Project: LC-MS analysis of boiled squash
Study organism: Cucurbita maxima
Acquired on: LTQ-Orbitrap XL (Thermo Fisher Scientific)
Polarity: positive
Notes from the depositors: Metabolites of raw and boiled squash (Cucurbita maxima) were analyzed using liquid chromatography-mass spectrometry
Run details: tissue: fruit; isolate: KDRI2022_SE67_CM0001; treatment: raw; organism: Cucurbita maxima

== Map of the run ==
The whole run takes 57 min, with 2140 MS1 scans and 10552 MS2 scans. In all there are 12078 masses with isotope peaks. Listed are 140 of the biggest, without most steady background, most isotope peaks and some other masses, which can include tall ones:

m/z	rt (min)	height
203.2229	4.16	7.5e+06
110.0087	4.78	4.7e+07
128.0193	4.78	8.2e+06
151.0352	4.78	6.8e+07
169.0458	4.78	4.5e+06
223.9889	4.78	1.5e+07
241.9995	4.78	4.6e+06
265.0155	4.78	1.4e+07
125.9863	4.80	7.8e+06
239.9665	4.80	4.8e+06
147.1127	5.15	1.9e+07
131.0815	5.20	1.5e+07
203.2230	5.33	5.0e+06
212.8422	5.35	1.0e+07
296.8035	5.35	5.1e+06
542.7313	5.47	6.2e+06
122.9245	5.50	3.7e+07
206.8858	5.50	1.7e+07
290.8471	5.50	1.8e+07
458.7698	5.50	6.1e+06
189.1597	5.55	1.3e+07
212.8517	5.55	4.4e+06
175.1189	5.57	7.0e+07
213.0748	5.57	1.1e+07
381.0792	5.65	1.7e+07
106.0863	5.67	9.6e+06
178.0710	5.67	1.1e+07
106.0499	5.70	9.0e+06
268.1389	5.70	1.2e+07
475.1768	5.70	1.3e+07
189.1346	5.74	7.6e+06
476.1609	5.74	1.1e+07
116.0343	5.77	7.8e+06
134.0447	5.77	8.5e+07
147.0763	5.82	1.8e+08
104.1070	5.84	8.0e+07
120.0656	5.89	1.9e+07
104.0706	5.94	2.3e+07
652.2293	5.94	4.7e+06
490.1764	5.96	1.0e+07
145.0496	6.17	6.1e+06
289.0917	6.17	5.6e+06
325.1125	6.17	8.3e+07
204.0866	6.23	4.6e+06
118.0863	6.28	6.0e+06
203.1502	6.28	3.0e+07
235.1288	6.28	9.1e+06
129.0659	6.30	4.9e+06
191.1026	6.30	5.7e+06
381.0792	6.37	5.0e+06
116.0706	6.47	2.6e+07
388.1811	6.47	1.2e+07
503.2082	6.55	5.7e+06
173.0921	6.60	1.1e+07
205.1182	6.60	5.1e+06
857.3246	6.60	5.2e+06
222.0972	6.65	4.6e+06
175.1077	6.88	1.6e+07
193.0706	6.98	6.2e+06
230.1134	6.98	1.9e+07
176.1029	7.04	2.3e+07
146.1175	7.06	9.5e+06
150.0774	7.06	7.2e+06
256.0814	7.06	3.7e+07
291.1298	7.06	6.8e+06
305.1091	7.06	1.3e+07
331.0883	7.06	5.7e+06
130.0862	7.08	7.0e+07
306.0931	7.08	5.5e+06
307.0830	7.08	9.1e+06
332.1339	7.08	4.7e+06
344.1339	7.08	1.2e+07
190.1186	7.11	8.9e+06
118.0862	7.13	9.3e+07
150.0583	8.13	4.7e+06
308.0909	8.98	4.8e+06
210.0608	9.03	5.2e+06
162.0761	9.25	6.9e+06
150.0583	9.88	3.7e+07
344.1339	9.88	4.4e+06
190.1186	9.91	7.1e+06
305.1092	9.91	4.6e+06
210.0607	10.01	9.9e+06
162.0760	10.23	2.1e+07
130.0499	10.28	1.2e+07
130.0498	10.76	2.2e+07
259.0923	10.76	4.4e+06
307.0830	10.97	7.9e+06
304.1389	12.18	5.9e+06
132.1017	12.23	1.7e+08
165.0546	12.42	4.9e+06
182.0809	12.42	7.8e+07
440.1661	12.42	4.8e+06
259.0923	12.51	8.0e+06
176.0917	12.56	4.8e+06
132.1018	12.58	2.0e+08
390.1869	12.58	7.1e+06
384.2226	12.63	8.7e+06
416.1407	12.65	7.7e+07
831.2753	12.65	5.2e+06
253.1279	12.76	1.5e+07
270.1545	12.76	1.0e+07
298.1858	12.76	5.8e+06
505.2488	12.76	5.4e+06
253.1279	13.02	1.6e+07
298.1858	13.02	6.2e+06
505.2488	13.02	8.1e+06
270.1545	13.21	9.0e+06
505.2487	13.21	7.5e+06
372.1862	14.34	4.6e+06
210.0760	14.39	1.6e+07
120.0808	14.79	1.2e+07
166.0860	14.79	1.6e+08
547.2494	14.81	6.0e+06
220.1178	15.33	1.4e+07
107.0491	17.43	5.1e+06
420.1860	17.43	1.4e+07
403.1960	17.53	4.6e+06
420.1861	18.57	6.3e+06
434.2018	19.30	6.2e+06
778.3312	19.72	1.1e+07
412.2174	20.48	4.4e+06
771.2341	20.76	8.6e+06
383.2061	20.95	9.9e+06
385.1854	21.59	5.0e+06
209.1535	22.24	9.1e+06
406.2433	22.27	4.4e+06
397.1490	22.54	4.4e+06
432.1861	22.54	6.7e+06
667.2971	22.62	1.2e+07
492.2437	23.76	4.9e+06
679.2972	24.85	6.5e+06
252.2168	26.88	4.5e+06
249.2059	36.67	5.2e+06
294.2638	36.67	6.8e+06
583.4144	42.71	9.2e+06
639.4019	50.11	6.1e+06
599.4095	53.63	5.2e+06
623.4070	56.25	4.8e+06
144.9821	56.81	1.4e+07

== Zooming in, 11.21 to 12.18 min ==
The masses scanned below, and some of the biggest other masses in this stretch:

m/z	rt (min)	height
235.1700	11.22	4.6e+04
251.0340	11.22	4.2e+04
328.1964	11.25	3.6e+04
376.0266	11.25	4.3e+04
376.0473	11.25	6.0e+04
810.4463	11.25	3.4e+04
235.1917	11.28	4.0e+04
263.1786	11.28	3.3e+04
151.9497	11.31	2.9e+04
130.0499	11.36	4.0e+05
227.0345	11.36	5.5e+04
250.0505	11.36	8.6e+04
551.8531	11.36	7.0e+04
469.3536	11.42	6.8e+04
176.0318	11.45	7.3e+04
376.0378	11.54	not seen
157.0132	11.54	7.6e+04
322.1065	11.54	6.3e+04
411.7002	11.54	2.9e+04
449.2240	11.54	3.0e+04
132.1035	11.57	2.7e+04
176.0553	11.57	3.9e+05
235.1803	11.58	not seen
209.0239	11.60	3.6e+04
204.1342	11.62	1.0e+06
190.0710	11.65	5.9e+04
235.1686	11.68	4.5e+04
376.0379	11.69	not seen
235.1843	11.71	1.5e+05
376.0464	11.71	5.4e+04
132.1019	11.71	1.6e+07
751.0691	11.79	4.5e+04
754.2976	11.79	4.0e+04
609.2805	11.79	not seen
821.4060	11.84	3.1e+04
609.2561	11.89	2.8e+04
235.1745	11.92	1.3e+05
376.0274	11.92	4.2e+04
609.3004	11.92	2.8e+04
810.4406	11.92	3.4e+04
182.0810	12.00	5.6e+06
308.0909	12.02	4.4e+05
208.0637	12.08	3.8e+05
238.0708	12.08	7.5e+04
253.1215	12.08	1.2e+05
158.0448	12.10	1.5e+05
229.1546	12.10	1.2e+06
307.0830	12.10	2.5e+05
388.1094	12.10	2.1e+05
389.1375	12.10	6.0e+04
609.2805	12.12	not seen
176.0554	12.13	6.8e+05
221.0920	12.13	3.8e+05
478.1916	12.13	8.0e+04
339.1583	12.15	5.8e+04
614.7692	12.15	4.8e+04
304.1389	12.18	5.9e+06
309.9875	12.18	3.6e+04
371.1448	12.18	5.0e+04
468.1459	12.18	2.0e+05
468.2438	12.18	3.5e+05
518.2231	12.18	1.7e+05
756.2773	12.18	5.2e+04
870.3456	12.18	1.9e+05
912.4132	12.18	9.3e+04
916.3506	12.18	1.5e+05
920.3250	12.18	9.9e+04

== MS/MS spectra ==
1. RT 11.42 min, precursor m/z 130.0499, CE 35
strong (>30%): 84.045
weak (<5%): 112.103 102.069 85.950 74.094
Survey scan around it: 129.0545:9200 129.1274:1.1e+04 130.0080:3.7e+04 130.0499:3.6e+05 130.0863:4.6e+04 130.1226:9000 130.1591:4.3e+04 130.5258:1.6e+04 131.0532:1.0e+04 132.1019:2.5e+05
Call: Ion formula C5H8NO3+; adduct and structure open.
Candidates for C5H9NO4 [M+H-H2O]+, with the chance of each:
- glutamic acid, NC(CCC(=O)O)C(=O)O, p=29%
- something else, p=71%
Assigned peaks:
- 84.045 C4H6NO+ loss of CH2O2

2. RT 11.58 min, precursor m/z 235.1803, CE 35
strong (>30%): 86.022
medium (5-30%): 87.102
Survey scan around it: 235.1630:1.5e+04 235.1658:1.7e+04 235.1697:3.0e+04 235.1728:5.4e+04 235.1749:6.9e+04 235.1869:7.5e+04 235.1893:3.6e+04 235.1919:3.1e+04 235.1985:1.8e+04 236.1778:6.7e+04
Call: Tentative composition C14H23N2O+. Some main peaks are unassigned, so the spectrum may be mixed.

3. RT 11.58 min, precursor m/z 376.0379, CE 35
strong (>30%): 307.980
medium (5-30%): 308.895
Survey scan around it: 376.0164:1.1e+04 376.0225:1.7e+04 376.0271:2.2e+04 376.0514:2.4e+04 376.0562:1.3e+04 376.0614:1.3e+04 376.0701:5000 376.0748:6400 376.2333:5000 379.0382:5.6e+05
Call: Tentative composition C15H17Cl3N3O2+. This scan alone may not settle the call.

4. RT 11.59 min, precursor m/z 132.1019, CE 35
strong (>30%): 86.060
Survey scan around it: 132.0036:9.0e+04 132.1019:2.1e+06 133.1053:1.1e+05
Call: Tentative composition C6H14NO2+. This scan alone may not settle the call.
Assigned peaks:
- 86.060 C4H8NO+ loss of C2H6O

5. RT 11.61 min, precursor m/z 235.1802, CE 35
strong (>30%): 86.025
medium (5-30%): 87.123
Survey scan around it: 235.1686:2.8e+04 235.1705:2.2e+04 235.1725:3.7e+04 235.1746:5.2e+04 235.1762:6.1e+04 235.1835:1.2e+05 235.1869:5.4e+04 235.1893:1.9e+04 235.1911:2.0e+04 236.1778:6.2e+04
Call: Tentative composition C14H23N2O+. Some main peaks are unassigned, so the spectrum may be mixed.

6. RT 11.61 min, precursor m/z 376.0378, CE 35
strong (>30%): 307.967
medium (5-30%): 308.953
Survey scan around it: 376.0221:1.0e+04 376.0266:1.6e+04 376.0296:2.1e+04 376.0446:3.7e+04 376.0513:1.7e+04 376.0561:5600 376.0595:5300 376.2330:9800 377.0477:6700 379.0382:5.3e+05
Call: Likely Prochloraz, CCCN(CCOc1c(Cl)cc(Cl)cc1Cl)C(=O)n1ccnc1 (C15H16Cl3N3O2, [M+H]+). This scan alone may not settle the call.
Candidates for C15H16Cl3N3O2 [M+H]+, with the chance of each:
- Prochloraz, CCCN(CCOc1c(Cl)cc(Cl)cc1Cl)C(=O)n1ccnc1, p=82%
- something else, p=18%

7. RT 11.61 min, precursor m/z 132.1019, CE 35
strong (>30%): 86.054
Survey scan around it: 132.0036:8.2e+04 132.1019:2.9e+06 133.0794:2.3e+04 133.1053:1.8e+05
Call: Tentative composition C6H14NO2+. This scan alone may not settle the call. Some main peaks are unassigned, so the spectrum may be mixed.

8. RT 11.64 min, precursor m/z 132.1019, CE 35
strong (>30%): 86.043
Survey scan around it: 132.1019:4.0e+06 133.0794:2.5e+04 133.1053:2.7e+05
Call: Tentative composition C6H14NO2+. This scan alone may not settle the call. Some main peaks are unassigned, so the spectrum may be mixed.

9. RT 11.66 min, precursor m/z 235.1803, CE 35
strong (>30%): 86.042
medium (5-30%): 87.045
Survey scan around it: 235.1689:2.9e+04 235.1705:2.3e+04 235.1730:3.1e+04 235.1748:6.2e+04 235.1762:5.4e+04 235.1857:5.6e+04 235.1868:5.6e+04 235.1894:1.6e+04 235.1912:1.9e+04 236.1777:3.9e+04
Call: Tentative composition C14H23N2O+. Some main peaks are unassigned, so the spectrum may be mixed.

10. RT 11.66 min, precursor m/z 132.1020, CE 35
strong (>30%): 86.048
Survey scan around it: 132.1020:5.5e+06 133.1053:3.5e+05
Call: Tentative composition C6H14NO2+. Some main peaks are unassigned, so the spectrum may be mixed.

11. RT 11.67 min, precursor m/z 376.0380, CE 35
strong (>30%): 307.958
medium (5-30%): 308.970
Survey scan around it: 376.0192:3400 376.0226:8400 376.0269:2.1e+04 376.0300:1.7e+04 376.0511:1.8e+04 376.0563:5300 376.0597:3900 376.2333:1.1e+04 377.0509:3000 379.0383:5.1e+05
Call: Tentative composition C15H17Cl3N3O2+. This scan alone may not settle the call. Some main peaks are unassigned, so the spectrum may be mixed.

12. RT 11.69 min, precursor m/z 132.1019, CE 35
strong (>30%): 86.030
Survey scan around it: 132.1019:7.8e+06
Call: Tentative composition C6H14NO2+. This scan alone may not settle the call. Some main peaks are unassigned, so the spectrum may be mixed.

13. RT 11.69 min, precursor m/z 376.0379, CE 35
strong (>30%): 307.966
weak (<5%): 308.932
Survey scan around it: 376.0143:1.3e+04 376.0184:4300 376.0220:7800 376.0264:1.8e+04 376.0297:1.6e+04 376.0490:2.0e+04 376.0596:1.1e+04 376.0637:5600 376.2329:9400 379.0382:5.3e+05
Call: Likely Prochloraz, CCCN(CCOc1c(Cl)cc(Cl)cc1Cl)C(=O)n1ccnc1 (C15H16Cl3N3O2, [M+H]+). This scan alone may not settle the call.
Candidates for C15H16Cl3N3O2 [M+H]+, with the chance of each:
- Prochloraz, CCCN(CCOc1c(Cl)cc(Cl)cc1Cl)C(=O)n1ccnc1, p=83%
- something else, p=17%

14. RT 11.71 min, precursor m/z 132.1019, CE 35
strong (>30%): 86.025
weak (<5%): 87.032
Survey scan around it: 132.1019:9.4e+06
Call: Tentative composition C6H14NO2+. This scan alone may not settle the call. Some main peaks are unassigned, so the spectrum may be mixed.

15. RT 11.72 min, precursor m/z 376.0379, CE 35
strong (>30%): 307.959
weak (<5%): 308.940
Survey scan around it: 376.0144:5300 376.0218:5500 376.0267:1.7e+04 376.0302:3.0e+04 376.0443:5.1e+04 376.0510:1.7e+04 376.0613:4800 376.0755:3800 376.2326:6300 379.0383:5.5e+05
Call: Tentative composition C15H17Cl3N3O2+. This scan alone may not settle the call. Some main peaks are unassigned, so the spectrum may be mixed.

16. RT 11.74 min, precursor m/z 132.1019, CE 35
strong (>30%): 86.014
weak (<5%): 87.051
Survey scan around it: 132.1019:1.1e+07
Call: Tentative composition C6H14NO2+. Some main peaks are unassigned, so the spectrum may be mixed.

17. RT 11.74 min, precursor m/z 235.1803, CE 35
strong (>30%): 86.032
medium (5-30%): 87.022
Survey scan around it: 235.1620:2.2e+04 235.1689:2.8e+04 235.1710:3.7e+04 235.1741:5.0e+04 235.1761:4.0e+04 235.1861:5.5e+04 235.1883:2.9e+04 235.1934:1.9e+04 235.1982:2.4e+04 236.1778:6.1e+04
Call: Tentative composition C14H23N2O+. Some main peaks are unassigned, so the spectrum may be mixed.

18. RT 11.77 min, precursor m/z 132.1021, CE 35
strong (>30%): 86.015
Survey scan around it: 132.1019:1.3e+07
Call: Tentative composition C6H14NO2+. Some main peaks are unassigned, so the spectrum may be mixed.

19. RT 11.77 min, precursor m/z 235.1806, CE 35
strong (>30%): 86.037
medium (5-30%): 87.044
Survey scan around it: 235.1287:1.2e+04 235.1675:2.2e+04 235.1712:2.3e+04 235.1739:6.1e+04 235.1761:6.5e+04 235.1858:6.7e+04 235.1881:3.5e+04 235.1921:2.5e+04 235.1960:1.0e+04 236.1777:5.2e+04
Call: Tentative composition C14H23N2O+. Some main peaks are unassigned, so the spectrum may be mixed.

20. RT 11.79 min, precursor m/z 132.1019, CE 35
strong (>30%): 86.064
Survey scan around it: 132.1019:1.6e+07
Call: Ion formula C6H14NO2+; adduct and structure open. Some main peaks are unassigned, so the spectrum may be mixed.

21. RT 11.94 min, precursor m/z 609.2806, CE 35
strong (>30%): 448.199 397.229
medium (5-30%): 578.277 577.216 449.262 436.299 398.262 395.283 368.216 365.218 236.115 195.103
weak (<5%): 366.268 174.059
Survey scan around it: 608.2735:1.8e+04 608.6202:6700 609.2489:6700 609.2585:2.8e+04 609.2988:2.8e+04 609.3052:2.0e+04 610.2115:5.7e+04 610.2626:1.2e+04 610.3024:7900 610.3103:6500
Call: Likely Reserpine, COC(=O)C1C2CC3c4[nH]c5cc(OC)ccc5c4CCN3CC2CC(OC(=O)c2cc(OC)c(OC)c(OC)c2)C1OC (C33H40N2O9, [M+H]+). This scan alone may not settle the call.
Candidates for C33H40N2O9 [M+H]+, with the chance of each:
- Reserpine, COC(=O)C1C2CC3c4[nH]c5cc(OC)ccc5c4CCN3CC2CC(OC(=O)c2cc(OC)c(OC)c(OC)c2)C1OC, p=82%
- something else, p=18%
Assigned peaks:
- 195.103 C11H15O3+
- 236.115 C9H18NO6+
- 365.218 C17H33O8+
- 397.229 C27H29N2O+

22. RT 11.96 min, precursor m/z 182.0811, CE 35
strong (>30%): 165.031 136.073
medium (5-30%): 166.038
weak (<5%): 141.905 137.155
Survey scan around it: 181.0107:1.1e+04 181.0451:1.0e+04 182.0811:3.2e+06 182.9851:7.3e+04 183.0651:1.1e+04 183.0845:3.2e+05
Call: Ion formula C9H12NO3+; adduct and structure open. This scan alone may not settle the call. Some main peaks are unassigned, so the spectrum may be mixed.

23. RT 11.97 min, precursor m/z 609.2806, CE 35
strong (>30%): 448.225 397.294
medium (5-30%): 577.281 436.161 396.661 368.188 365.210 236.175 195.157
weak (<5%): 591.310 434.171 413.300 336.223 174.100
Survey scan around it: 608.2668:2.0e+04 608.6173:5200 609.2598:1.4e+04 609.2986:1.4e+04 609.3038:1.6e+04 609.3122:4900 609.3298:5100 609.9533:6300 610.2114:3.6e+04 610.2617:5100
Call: Tentatively Reserpine, COC(=O)C1C2CC3c4[nH]c5cc(OC)ccc5c4CCN3CC2CC(OC(=O)c2cc(OC)c(OC)c(OC)c2)C1OC or a related isomer (C33H40N2O9, [M+H]+). Class: Corynanthean-type alkaloids. This scan alone may not settle the call.
Candidates for C33H40N2O9 [M+H]+, with the chance of each:
- Reserpine, COC(=O)C1C2CC3c4[nH]c5cc(OC)ccc5c4CCN3CC2CC(OC(=O)c2cc(OC)c(OC)c(OC)c2)C1OC, p=36%
- Methoserpidine, COC(=O)C1C2CC3c4[nH]c5ccc(OC)cc5c4CCN3CC2CC(OC(=O)c2cc(OC)c(OC)c(OC)c2)C1OC, p=15%
- something else, p=49%
Assigned peaks:
- 436.161 C21H26NO9+
- 448.225 C31H30NO2+

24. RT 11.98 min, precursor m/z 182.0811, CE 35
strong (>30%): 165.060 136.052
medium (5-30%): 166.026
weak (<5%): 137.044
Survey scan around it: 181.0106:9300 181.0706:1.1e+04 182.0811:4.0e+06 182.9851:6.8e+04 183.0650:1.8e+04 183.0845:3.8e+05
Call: Tentative composition C9H12NO3+. Some main peaks are unassigned, so the spectrum may be mixed.

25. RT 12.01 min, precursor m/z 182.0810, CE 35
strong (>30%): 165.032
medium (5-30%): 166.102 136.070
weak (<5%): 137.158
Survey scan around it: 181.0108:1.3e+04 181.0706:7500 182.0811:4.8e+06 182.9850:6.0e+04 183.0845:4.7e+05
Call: Tentative composition C9H12NO3+. This scan alone may not settle the call. Some main peaks are unassigned, so the spectrum may be mixed.

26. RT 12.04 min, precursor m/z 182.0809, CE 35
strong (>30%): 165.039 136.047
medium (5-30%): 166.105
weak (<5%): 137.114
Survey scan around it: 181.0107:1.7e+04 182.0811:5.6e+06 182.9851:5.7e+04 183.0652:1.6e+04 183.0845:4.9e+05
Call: Tentative composition C9H12NO3+. This scan alone may not settle the call. Some main peaks are unassigned, so the spectrum may be mixed.

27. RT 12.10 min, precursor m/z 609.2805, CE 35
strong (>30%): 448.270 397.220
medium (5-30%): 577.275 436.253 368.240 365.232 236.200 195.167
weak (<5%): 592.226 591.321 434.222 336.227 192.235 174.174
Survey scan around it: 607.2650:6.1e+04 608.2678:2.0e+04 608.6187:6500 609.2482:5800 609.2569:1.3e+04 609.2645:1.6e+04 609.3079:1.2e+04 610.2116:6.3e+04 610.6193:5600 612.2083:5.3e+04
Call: Tentative composition C33H41N2O9+.

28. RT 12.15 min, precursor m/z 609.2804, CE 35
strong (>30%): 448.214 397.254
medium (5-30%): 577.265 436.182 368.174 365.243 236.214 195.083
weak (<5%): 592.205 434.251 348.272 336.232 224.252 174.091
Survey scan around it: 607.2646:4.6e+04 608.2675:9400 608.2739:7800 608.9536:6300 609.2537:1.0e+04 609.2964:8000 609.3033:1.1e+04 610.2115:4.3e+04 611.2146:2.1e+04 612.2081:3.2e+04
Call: Tentative composition C33H41N2O9+. This scan alone may not settle the call.

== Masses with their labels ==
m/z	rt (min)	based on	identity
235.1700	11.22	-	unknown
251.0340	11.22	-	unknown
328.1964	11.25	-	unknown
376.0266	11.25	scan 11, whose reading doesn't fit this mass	unknown
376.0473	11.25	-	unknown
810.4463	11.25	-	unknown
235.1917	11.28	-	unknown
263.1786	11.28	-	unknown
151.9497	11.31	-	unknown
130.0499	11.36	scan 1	C5H8NO3+
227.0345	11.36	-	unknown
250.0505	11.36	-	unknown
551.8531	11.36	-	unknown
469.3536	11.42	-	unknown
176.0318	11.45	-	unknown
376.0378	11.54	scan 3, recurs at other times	tentatively C15H17Cl3N3O2+ (not in the survey scan, so doubtful) (perhaps background, or a peak's tail)
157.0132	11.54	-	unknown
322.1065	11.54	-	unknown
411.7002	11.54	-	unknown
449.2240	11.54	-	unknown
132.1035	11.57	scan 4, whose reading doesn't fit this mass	unknown
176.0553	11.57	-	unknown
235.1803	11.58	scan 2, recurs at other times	tentatively C14H23N2O+ (the spectrum may be mixed) (not in the survey scan, so doubtful) (perhaps background, or a peak's tail)
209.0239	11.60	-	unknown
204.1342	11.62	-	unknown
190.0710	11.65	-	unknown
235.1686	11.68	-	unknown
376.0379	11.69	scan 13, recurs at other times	likely Prochloraz, C15H16Cl3N3O2 [M+H]+ (not in the survey scan, so doubtful) (perhaps background, or a peak's tail)
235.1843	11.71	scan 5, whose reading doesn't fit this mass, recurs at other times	unknown (perhaps background, or a peak's tail)
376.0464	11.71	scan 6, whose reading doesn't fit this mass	unknown
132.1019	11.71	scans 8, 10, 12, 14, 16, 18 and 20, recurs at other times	tentatively C6H14NO2+ (the spectrum may be mixed) (perhaps background, or a peak's tail)
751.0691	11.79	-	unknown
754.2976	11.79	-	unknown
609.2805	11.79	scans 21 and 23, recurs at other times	likely Reserpine, C33H40N2O9 [M+H]+, often an added standard (not in the survey scan, so doubtful) (perhaps background, or a peak's tail)
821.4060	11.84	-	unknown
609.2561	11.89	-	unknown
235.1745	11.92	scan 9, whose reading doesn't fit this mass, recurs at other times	unknown (perhaps background, or a peak's tail)
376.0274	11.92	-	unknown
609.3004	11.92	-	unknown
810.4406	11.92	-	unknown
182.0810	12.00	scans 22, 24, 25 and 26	probably C9H12NO3+ (the spectrum may be mixed)
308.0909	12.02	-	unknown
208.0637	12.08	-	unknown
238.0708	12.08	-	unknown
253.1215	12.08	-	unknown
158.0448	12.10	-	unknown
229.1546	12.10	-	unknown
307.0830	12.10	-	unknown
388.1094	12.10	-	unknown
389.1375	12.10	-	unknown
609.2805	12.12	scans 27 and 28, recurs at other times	tentatively C33H41N2O9+ (not in the survey scan, so doubtful) (perhaps background, or a peak's tail)
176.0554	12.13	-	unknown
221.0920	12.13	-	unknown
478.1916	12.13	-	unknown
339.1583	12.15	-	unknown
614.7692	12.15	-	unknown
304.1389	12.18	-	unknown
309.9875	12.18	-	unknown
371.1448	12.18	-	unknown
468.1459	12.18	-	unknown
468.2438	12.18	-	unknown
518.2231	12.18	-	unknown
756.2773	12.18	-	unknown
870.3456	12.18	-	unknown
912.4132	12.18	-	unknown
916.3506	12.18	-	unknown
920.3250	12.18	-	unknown